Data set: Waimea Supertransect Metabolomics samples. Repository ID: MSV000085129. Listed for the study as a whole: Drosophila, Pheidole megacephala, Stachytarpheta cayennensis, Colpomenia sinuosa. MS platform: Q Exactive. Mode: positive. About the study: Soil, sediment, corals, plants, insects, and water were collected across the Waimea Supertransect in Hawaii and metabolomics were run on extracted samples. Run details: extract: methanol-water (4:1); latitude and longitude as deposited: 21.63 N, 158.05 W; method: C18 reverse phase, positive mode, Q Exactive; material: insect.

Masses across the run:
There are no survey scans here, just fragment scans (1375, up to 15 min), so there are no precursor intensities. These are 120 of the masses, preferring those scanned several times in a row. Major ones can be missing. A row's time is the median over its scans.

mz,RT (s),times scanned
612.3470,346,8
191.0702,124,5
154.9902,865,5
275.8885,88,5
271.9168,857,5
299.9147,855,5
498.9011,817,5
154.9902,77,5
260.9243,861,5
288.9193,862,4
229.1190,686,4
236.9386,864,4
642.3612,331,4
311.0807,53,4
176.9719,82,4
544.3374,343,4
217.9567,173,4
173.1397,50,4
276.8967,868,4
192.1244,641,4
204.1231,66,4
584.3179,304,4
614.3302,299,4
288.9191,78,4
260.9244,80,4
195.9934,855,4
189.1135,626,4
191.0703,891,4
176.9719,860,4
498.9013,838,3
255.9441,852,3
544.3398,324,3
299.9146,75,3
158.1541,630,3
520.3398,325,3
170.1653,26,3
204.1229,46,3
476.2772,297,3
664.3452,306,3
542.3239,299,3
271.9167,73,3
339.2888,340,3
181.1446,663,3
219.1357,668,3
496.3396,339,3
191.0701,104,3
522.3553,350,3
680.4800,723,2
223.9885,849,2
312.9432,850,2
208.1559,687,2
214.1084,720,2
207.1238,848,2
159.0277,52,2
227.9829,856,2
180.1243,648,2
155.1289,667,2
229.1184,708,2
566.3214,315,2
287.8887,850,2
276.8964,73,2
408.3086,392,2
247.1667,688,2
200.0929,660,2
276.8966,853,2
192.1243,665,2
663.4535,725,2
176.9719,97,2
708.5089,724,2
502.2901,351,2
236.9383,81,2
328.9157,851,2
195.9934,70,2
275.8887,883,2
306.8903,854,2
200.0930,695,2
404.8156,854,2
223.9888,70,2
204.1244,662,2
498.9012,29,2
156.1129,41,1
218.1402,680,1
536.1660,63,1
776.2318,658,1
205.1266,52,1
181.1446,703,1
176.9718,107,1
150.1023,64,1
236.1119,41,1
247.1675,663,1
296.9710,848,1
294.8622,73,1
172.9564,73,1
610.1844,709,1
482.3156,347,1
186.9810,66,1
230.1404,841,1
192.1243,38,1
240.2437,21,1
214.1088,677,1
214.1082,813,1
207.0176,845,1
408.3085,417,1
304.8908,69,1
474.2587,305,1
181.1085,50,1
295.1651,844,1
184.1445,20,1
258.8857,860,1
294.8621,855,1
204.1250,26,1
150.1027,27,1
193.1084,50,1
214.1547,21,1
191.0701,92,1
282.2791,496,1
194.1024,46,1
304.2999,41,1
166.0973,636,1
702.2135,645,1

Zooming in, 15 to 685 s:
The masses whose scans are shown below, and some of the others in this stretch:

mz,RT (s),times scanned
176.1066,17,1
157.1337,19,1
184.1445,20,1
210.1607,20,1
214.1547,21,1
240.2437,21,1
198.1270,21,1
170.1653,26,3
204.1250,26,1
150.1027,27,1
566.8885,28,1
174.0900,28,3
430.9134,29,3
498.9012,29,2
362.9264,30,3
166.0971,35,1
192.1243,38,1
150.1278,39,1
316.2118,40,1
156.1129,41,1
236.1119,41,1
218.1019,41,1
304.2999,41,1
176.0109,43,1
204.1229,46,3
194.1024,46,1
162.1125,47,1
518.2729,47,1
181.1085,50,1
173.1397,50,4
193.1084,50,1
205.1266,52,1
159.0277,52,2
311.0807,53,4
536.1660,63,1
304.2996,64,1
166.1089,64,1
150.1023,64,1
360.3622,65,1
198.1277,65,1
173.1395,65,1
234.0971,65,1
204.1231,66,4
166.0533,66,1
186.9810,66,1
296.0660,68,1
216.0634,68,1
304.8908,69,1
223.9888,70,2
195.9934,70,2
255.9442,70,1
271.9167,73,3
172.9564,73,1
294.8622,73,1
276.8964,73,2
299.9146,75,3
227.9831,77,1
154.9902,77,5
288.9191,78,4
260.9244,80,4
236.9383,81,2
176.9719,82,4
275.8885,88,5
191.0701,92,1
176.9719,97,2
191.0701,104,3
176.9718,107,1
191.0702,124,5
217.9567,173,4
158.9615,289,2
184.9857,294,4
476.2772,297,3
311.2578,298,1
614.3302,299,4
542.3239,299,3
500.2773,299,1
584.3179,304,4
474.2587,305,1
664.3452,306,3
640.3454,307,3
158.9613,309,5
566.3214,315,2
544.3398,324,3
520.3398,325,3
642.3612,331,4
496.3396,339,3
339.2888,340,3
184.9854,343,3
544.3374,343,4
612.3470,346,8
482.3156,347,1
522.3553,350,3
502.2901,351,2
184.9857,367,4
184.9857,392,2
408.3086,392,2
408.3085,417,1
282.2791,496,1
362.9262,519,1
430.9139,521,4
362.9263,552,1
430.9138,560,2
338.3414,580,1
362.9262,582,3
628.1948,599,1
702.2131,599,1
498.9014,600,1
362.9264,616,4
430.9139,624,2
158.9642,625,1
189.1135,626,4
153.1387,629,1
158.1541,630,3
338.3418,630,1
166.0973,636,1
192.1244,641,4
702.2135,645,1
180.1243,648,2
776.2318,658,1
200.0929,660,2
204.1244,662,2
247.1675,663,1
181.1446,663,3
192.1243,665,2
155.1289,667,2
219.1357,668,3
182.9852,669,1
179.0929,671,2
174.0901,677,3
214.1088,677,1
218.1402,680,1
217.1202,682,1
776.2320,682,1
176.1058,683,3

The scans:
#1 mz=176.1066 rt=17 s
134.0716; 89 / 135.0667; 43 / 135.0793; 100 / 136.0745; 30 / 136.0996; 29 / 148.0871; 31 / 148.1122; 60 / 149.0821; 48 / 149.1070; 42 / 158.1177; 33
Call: Ion formula probably C11H14NO+. The call may need more than this one scan.

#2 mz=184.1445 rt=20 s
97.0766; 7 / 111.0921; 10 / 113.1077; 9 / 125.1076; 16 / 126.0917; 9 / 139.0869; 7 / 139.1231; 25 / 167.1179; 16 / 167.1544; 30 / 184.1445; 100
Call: Ion C9H18N3O+, likely [M+H]+ of C9H17N3O; structure open.
Fragment ions: 97.0766 = C5H9N2+ (loss of C4H9NO); 111.0921 = C6H11N2+ (loss of C3H7NO); 113.1077 = C6H13N2+ (loss of C3H5NO); 125.1076 = C7H13N2+ (loss of C2H5NO); 126.0917 = C7H12NO+ (loss of C2H6N2); 139.0869 = C7H11N2O+ (loss of C2H7N); 139.1231 = C8H15N2+ (loss of CH3NO); 167.1179 = C9H15N2O+ (loss of NH3); 184.1445 = precursor

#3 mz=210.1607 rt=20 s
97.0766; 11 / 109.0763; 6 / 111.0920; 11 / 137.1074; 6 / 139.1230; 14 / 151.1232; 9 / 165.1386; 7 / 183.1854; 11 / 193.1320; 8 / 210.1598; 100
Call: Formula candidates: C11H20N3O+, score 0.84. Top candidate: [M+H]+ of C11H19N3O. Under C11H20N3O+: fragment formulas: 165.1386 C10H17N2+, 151.1232 C9H15N2+, 139.1230 C8H15N2+, 137.1074 C8H13N2+, 111.0920 C6H11N2+, 109.0763 C6H9N2+, 97.0766 C5H9N2+.

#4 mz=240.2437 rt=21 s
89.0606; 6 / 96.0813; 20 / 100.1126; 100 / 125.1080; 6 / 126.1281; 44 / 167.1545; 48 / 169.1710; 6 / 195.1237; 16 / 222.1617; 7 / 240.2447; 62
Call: Ion C14H30N3+, likely [M+H]+ of C14H29N3; structure open.
Fragment ions: 96.0813 = C6H10N+; 100.1126 = C6H14N+; 125.1080 = C7H13N2+; 126.1281 = C8H16N+; 167.1545 = C10H19N2+ (loss of C4H11N); 169.1710 = C10H21N2+ (loss of C4H9N); 240.2447 = precursor

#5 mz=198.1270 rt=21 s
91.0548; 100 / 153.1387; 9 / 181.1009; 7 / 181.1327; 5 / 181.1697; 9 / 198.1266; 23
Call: Ion formula C14H16N+; adduct and structure open. This scan alone may not settle the call.
Fragment ions: 91.0548 = C7H7+; 198.1266 = precursor

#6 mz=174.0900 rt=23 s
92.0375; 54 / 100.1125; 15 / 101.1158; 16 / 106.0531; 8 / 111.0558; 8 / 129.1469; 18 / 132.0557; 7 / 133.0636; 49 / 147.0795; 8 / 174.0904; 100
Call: Mass differences fit HCN to 147.0795. By mass alone: 132.0557 C7H6N3+.

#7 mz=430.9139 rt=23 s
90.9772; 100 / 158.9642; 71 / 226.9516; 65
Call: Likely salt cluster ion.

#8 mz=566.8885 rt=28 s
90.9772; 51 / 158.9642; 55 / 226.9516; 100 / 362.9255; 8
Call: Likely salt cluster ion.

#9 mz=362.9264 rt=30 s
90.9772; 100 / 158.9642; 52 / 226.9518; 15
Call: Likely salt cluster ion.

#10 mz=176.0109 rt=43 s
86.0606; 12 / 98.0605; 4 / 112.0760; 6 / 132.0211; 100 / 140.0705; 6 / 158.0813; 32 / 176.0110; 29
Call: Ion formula probably C7H7KNO2+. Another ion of the same compound would help confirm this.
Fragment ions: 132.0211 = C6H7KN+ (loss of CO2); 176.0110 = precursor

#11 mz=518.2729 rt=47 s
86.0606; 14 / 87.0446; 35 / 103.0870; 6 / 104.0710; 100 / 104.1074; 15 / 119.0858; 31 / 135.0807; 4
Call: By mass alone: 119.0858 C9H11+, 104.1074 C5H14NO+, 104.0710 C4H10NO2+, 103.0870 C4H11N2O+, 87.0446 C4H7O2+, 86.0606 C4H8NO+.

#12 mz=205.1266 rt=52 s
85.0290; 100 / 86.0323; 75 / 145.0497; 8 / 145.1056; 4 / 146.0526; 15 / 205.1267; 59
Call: Ion formula C9H18NO4+; adduct and structure open. What was isolated is the M+1 isotope of that ion.

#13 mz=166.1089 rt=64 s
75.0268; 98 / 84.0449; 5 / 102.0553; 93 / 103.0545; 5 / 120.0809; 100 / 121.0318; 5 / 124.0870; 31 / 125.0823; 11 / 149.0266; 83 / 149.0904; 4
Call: Ion formula C7H12N5+; adduct and structure open. This scan alone may not settle the call. Some main peaks are unassigned, so the spectrum may be mixed.

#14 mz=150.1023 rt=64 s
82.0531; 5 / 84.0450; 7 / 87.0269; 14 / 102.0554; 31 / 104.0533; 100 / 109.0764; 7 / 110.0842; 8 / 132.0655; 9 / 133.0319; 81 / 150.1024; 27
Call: Ion formula C8H12N3+; adduct and structure open. This scan alone may not settle the call. Some main peaks are unassigned, so the spectrum may be mixed.

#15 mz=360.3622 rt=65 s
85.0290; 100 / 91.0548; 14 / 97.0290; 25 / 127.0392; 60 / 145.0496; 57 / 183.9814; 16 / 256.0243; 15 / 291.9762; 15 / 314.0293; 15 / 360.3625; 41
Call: By mass alone: 127.0392 C6H7O3+, 97.0290 C5H5O2+, 91.0548 C7H7+, 85.0290 C4H5O2+.

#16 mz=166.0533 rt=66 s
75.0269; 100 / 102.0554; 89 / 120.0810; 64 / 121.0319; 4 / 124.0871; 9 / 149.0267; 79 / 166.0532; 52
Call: Likely Methionine sulfoxide, C[S+]([O-])CCC(N)C(=O)O (C5H11NO3S, [M+H]+).
Fragment ions: 75.0269 = C3H7S+ (loss of C2H5NO3); 102.0554 = C4H8NO2+ from *CCC(N)C(=O)O; 121.0319 = C4H9O2S+ (loss of CH3NO); 149.0267 = C5H9O3S+ (loss of NH3); 166.0532 = precursor
Possible structures for C5H11NO3S [M+H]+ (probability): Methionine sulfoxide, C[S+]([O-])CCC(N)C(=O)O, p=70%; other, p=30%

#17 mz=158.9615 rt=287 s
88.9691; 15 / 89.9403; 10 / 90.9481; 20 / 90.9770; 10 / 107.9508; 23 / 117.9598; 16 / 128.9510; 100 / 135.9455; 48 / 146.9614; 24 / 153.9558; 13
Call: Likely salt cluster ion.

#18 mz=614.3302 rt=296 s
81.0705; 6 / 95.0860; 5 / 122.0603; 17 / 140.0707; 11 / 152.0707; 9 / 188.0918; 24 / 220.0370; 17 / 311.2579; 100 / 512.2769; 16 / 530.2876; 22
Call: Ion C27H53NO12P+, likely [M+H]+ of C27H52NO12P; structure open.
Fragment ions: 81.0705 = C6H9+; 95.0860 = C7H11+; 122.0603 = C7H8NO+; 140.0707 = C7H10NO2+; 152.0707 = C8H10NO2+; 188.0918 = C8H14NO4+; 220.0370 = C7H11NO5P+
Possible structures for C27H52NO12P [M+H]+ (probability): CCCCCCC=CCCCCCCCC(=O)OCC(O)COP(=O)(O)OCCNCC1(O)OCC(O)C(O)C1O (in silico), p=13%; CCCCCCC=CCCCCCCCC(=O)OC(CO)COP(=O)(O)OCCNCC1(O)OCC(O)C(O)C1O (in silico), p=6%; other, p=81%

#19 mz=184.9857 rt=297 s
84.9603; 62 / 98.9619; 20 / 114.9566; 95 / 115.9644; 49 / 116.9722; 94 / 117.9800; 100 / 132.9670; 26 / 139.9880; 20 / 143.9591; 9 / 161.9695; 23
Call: Likely inorganic or metal-containing ion.

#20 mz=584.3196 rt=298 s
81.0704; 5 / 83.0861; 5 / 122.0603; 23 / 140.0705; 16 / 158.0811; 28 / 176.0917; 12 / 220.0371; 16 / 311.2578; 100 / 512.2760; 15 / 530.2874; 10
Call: Ion C26H51NO11P+, likely [M+H]+ of C26H50NO11P; structure open.
Fragment ions: 81.0704 = C6H9+; 83.0861 = C6H11+; 122.0603 = C7H8NO+; 140.0705 = C7H10NO2+; 158.0811 = C7H12NO3+; 176.0917 = C7H14NO4+; 220.0371 = C7H11NO5P+

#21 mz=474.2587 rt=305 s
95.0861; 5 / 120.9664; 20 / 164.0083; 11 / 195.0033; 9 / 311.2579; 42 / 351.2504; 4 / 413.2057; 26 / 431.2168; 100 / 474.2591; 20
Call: Ion formula C21H42NNaO7P+; adduct and structure open. This scan alone may not settle the call.

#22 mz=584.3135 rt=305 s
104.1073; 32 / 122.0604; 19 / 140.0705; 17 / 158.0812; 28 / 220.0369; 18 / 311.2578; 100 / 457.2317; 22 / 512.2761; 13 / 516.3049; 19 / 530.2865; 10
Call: By mass alone: 122.0604 C7H8NO+, 104.1073 C5H14NO+. Possible markers: 104.1073 (choline).

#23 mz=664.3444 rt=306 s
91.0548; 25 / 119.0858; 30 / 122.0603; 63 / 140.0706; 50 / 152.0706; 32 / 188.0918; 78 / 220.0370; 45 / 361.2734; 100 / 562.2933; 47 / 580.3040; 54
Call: Ion C31H55NO12P+, likely [M+H]+ of C31H54NO12P; structure open.
Fragment ions: 91.0548 = C7H7+; 119.0858 = C9H11+; 122.0603 = C7H8NO+; 140.0706 = C7H10NO2+; 152.0706 = C8H10NO2+; 188.0918 = C8H14NO4+; 220.0370 = C7H11NO5P+; 562.2933 = C30H45NO7P+; 580.3040 = C30H47NO8P+
Possible structures for C31H54NO12P [M+H]+ (probability): CCCCCC=CCC=CCC=CCC=CCCCC(=O)OC(CO)COP(=O)(O)OCCNCC1(O)OCC(O)C(O)C1O (in silico), p=14%; CCCCCC=CCC=CCC=CCC=CCCCC(=O)OCC(O)COP(=O)(O)OCCNCC1(O)OCC(O)C(O)C1O (in silico), p=8%; other, p=78%

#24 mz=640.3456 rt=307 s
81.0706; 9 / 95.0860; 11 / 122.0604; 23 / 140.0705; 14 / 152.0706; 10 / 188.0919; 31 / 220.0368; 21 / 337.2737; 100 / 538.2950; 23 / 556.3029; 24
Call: Ion C29H55NO12P+, likely [M+H]+ of C29H54NO12P; structure open.
Fragment ions: 81.0706 = C6H9+; 95.0860 = C7H11+; 122.0604 = C7H8NO+; 140.0705 = C7H10NO2+; 152.0706 = C8H10NO2+; 188.0919 = C8H14NO4+; 220.0368 = C11H8O5+•; 538.2950 = C28H45NO7P+
Possible structures for C29H54NO12P [M+H]+ (probability): CCCCCC=CCC=CCCCCCCCC(=O)OCC(O)COP(=O)(O)OCCNCC1(O)OCC(O)C(O)C1O, p=39%; CCCCCC=CCC=CCCCCCCCC(=O)OC(CO)COP(=O)(O)OCCNCC1(O)OCC(O)C(O)C1O, p=27%; Hexosyl LPE 18:2, CCCCCC=CCC=CCCCCCCCC(=O)OC(CO)COP(=O)(O)OCCNC1OC(CO)C(O)C(O)C1O, p=6%; other, p=28%

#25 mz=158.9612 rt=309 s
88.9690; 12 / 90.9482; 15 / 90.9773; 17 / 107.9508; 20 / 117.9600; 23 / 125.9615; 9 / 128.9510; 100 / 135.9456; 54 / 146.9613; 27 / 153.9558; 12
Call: Likely inorganic or metal-containing ion.

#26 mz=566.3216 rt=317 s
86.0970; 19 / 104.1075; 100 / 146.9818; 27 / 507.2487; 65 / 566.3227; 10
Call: A weak lead: LPC 20:4, C28H50NO7P, [M+Na]+.
Fragment ions: 86.0970 = C5H12N+; 104.1075 = C5H14NO+; 146.9818 = C2H5NaO4P+; 507.2487 = C25H41NaO7P+ (loss of C3H9N); 566.3227 = precursor

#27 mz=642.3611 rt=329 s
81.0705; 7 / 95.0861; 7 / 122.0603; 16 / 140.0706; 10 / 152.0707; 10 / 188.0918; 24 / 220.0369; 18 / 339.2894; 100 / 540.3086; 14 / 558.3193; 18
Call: By mass alone: 122.0603 C7H8NO+, 95.0861 C7H11+, 81.0705 C6H9+. Formula candidates: C34H53NNaO9+, score 0.08.

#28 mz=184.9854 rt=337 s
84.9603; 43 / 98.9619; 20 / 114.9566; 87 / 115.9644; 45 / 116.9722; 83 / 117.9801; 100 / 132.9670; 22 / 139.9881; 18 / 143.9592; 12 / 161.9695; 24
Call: Likely inorganic or metal-containing ion.

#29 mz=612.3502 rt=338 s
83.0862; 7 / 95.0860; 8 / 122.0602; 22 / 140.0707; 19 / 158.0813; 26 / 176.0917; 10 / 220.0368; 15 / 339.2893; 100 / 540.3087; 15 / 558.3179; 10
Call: By mass alone: 122.0602 C7H8NO+, 95.0860 C7H11+, 83.0862 C6H11+. Formula candidates: C33H51NNaO8+, score 0.11.

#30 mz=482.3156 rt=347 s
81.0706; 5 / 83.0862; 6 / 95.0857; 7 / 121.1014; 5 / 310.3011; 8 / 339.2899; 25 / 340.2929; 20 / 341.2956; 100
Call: Ion formula probably C23H47NO7P+. What was isolated is the M+2 isotope of that ion.

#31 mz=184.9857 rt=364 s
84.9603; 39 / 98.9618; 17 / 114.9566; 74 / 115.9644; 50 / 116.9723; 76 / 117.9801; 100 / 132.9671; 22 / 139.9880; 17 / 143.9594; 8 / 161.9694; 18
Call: Likely inorganic or metal-containing ion.

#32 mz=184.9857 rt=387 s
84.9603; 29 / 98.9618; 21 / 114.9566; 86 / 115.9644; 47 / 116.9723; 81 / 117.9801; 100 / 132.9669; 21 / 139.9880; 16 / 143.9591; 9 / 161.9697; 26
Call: Likely inorganic or metal-containing ion.

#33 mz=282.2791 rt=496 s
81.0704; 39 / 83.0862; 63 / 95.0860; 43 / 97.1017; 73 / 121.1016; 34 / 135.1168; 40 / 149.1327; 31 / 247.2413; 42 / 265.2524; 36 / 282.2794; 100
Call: A weak lead: FA 18:1 amide, C18H35NO, [M+H]+.
Fragment ions: 81.0704 = C6H9+; 83.0862 = C6H11+; 95.0860 = C7H11+; 97.1017 = C7H13+; 121.1016 = C9H13+; 135.1168 = C10H15+; 149.1327 = C11H17+; 282.2794 = precursor

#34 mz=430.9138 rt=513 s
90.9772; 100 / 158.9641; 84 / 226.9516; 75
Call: Likely salt cluster ion.

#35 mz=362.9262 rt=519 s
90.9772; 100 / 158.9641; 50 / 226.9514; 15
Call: Likely salt cluster ion.

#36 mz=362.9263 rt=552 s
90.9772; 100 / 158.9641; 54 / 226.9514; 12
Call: Likely salt cluster ion.

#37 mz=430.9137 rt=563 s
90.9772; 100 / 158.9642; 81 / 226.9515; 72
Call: Likely salt cluster ion.

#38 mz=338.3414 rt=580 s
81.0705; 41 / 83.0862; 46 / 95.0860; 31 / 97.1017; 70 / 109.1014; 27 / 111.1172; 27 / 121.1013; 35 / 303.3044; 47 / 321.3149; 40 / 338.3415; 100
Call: Ion C22H44NO+, likely [M+H]+ of C22H43NO; structure open.
Fragment ions: 81.0705 = C6H9+; 83.0862 = C6H11+; 95.0860 = C7H11+; 97.1017 = C7H13+; 109.1014 = C8H13+; 111.1172 = C8H15+; 121.1013 = C9H13+; 338.3415 = precursor

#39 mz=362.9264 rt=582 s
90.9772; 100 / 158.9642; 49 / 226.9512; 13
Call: Likely salt cluster ion.

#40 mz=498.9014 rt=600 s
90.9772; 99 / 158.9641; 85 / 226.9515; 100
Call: Likely salt cluster ion.

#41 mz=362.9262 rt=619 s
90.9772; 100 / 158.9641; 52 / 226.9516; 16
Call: Likely salt cluster ion.

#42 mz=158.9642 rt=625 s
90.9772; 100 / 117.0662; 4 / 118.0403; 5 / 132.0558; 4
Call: Likely salt cluster ion. This scan alone may not settle the call.

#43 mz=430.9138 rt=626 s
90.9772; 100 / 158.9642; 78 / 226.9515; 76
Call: Likely salt cluster ion.

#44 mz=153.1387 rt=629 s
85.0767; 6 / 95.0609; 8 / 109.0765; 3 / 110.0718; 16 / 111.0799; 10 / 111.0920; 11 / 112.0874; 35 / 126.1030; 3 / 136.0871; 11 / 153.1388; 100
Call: Ion formula C9H17N2+; adduct and structure open. This scan alone may not settle the call.

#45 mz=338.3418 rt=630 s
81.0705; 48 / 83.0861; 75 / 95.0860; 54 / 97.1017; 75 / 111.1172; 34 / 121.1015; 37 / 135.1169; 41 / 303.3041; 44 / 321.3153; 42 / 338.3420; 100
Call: Ion C22H44NO+, likely [M+H]+ of C22H43NO; structure open.
Fragment ions: 81.0705 = C6H9+; 83.0861 = C6H11+; 95.0860 = C7H11+; 97.1017 = C7H13+; 111.1172 = C8H15+; 121.1015 = C9H13+; 135.1169 = C10H15+; 321.3153 = C22H41O+ (loss of NH3); 338.3420 = precursor

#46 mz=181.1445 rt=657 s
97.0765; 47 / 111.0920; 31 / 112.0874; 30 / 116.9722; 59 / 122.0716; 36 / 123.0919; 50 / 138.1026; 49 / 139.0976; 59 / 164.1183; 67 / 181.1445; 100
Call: Ion formula probably C9H17N4+.
Fragment ions: 97.0765 = C5H9N2+ (loss of C4H8N2); 111.0920 = C6H11N2+ (loss of C3H6N2); 112.0874 = C5H10N3+ (loss of C4H7N); 122.0716 = C6H8N3+ (loss of C3H9N); 123.0919 = C7H11N2+ (loss of C2H6N2); 138.1026 = C7H12N3+ (loss of C2H5N); 139.0976 = C6H11N4+ (loss of C3H6); 164.1183 = C9H14N3+ (loss of NH3); 181.1445 = precursor

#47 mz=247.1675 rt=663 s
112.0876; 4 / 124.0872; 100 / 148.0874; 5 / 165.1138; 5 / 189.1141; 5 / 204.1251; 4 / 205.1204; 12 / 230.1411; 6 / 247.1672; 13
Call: Possibly a dimer of the ion at 124.0872. Mass differences fit C3H6 to 205.1204. By mass alone: 124.0872 C6H10N3+. Formula candidates: C12H19N6+, score 0.49.

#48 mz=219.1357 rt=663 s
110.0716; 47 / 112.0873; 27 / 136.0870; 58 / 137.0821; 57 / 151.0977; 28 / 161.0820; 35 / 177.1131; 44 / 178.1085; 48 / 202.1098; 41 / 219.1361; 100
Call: Ion formula probably C10H15N6+.
Fragment ions: 110.0716 = C5H8N3+; 112.0873 = C5H10N3+; 136.0870 = C7H10N3+ (loss of C3H5N3); 137.0821 = C6H9N4+ (loss of C4H6N2); 151.0977 = C7H11N4+ (loss of C3H4N2); 161.0820 = C8H9N4+ (loss of C2H6N2); 178.1085 = C8H12N5+ (loss of C2H3N); 202.1098 = C10H12N5+ (loss of NH3); 219.1361 = precursor

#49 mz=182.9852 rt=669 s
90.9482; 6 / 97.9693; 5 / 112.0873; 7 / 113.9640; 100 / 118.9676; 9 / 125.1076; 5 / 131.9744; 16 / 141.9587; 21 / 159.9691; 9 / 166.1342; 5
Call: Likely iron adduct ion: FeC5H7N2O2+. This scan alone may not settle the call.

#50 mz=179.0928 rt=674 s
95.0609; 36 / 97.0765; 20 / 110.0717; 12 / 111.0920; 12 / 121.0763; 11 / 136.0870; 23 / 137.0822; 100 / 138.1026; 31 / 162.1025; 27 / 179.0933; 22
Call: Ion C8H11N4O+, likely [M+H]+ of C8H10N4O; structure open.
Fragment ions: 95.0609 = C5H7N2+ (loss of C3H4N2O); 97.0765 = C5H9N2+ (loss of C3H2N2O); 110.0717 = C5H8N3+ (loss of C3H3NO); 111.0920 = C6H11N2+ (loss of C2N2O); 121.0763 = C7H9N2+ (loss of CH2N2O); 136.0870 = C7H10N3+ (loss of HNCO); 137.0822 = C6H9N4+ (loss of C2H2O); 179.0933 = precursor

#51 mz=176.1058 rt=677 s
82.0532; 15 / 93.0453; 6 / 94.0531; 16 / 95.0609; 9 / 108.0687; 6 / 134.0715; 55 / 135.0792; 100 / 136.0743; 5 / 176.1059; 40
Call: By mass alone: 134.0715 C7H8N3+.

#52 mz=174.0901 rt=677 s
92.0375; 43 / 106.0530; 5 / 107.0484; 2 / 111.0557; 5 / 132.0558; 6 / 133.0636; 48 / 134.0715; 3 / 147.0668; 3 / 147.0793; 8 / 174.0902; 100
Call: Mass differences fit HCN to 147.0793. By mass alone: 147.0668 C7H7N4+, 134.0715 C7H8N3+, 132.0558 C7H6N3+.

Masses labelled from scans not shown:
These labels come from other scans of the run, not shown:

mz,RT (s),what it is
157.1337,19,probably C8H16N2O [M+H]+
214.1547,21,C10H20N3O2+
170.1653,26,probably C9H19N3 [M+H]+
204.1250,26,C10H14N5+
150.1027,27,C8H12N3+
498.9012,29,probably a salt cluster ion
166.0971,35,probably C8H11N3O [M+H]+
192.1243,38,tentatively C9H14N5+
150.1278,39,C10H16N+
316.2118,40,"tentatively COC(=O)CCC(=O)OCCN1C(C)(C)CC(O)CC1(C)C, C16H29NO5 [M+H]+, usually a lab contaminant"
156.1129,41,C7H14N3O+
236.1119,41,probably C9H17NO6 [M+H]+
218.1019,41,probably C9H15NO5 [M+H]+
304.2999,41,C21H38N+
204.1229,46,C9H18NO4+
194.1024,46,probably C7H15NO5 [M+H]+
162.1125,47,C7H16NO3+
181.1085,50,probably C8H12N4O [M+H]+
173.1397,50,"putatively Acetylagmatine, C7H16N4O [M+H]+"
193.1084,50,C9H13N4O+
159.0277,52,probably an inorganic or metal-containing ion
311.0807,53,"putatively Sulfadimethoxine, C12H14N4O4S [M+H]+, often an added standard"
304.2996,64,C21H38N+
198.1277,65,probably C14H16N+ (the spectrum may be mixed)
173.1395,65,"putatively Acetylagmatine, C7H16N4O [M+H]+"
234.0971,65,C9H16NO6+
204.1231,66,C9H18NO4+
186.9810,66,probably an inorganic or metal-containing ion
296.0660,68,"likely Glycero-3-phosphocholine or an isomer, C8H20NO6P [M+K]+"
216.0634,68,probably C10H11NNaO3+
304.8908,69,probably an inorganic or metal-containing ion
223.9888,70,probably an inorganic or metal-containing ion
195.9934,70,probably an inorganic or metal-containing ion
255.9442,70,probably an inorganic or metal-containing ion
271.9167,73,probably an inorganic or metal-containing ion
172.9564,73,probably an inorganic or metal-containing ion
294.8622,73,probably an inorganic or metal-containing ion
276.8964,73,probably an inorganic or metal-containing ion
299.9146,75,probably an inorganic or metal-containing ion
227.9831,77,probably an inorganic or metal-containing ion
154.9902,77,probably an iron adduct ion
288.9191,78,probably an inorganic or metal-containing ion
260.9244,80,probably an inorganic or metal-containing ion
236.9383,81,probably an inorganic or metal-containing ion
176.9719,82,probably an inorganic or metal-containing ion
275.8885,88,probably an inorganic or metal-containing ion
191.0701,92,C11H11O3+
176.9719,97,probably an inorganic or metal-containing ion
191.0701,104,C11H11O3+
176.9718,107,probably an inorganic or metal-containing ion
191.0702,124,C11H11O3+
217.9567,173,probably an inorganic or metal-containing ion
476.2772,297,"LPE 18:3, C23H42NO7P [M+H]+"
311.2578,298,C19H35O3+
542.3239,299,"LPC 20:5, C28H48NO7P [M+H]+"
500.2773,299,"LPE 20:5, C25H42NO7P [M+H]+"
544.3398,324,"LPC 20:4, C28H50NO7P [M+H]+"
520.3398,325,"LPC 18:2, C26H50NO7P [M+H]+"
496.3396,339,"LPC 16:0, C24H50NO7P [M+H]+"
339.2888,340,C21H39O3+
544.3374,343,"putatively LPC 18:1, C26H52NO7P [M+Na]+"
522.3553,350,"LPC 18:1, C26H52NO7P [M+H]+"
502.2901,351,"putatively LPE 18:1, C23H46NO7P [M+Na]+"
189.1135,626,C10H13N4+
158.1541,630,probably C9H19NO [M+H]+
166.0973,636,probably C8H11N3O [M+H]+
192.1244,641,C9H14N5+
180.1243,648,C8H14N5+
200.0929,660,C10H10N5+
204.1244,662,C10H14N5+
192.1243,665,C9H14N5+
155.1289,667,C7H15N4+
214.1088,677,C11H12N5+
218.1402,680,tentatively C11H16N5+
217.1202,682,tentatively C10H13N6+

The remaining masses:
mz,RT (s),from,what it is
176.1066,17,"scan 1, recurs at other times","tentatively C11H14NO+ (perhaps background, or a peak's tail)"
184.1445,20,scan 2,probably C9H17N3O [M+H]+
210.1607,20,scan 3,unassigned
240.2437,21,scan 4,probably C14H29N3 [M+H]+
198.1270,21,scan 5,probably C14H16N+
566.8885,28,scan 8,probably a salt cluster ion
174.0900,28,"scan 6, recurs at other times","unassigned (perhaps background, or a peak's tail)"
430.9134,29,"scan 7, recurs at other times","probably a salt cluster ion (perhaps background, or a peak's tail)"
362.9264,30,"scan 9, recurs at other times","probably a salt cluster ion (perhaps background, or a peak's tail)"
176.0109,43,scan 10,tentatively C7H7KNO2+
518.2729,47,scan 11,unassigned
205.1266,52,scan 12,perhaps an isotope peak of C9H18NO4+
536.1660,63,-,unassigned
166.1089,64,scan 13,probably C7H12N5+ (the spectrum may be mixed)
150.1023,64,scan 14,probably C8H12N3+ (the spectrum may be mixed)
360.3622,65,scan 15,unassigned
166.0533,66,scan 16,"likely Methionine sulfoxide, C5H11NO3S [M+H]+"
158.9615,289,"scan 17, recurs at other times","probably a salt cluster ion (perhaps background, or a peak's tail)"
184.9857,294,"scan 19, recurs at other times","probably an inorganic or metal-containing ion (perhaps background, or a peak's tail)"
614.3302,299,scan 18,probably C27H52NO12P [M+H]+
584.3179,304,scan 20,probably C26H50NO11P [M+H]+
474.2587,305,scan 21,probably C21H42NNaO7P+
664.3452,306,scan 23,probably C31H54NO12P [M+H]+
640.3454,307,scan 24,probably C29H54NO12P [M+H]+
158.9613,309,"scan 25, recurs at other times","probably an inorganic or metal-containing ion (perhaps background, or a peak's tail)"
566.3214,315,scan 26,"tentatively LPC 20:4, C28H50NO7P [M+Na]+"
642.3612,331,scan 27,unassigned
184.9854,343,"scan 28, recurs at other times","probably an inorganic or metal-containing ion (perhaps background, or a peak's tail)"
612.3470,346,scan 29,unassigned
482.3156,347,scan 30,perhaps an isotope peak of C23H47NO7P+
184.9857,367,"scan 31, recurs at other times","probably an inorganic or metal-containing ion (perhaps background, or a peak's tail)"
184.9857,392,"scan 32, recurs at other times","probably an inorganic or metal-containing ion (perhaps background, or a peak's tail)"
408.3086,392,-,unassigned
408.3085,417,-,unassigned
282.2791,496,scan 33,"tentatively FA 18:1 amide, C18H35NO [M+H]+, usually a lab contaminant"
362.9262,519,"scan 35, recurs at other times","probably a salt cluster ion (perhaps background, or a peak's tail)"
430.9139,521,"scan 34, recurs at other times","probably a salt cluster ion (perhaps background, or a peak's tail)"
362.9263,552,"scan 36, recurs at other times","probably a salt cluster ion (perhaps background, or a peak's tail)"
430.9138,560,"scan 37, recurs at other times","probably a salt cluster ion (perhaps background, or a peak's tail)"
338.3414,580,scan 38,probably C22H43NO [M+H]+
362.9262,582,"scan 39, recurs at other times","probably a salt cluster ion (perhaps background, or a peak's tail)"
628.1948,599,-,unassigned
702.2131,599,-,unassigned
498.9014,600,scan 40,probably a salt cluster ion
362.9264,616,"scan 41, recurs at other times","probably a salt cluster ion (perhaps background, or a peak's tail)"
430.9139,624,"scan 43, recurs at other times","probably a salt cluster ion (perhaps background, or a peak's tail)"
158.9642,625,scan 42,probably a salt cluster ion
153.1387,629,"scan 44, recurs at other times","probably C9H17N2+ (perhaps background, or a peak's tail)"
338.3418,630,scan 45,probably C22H43NO [M+H]+
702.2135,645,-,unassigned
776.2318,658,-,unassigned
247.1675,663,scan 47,unassigned
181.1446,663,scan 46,tentatively C9H17N4+
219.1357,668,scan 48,tentatively C10H15N6+
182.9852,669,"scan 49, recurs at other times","probably an iron adduct ion (perhaps background, or a peak's tail)"
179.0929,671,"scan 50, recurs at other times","probably C8H10N4O [M+H]+ (perhaps background, or a peak's tail)"
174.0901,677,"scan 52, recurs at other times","unassigned (perhaps background, or a peak's tail)"
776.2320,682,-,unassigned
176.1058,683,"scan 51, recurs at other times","unassigned (perhaps background, or a peak's tail)"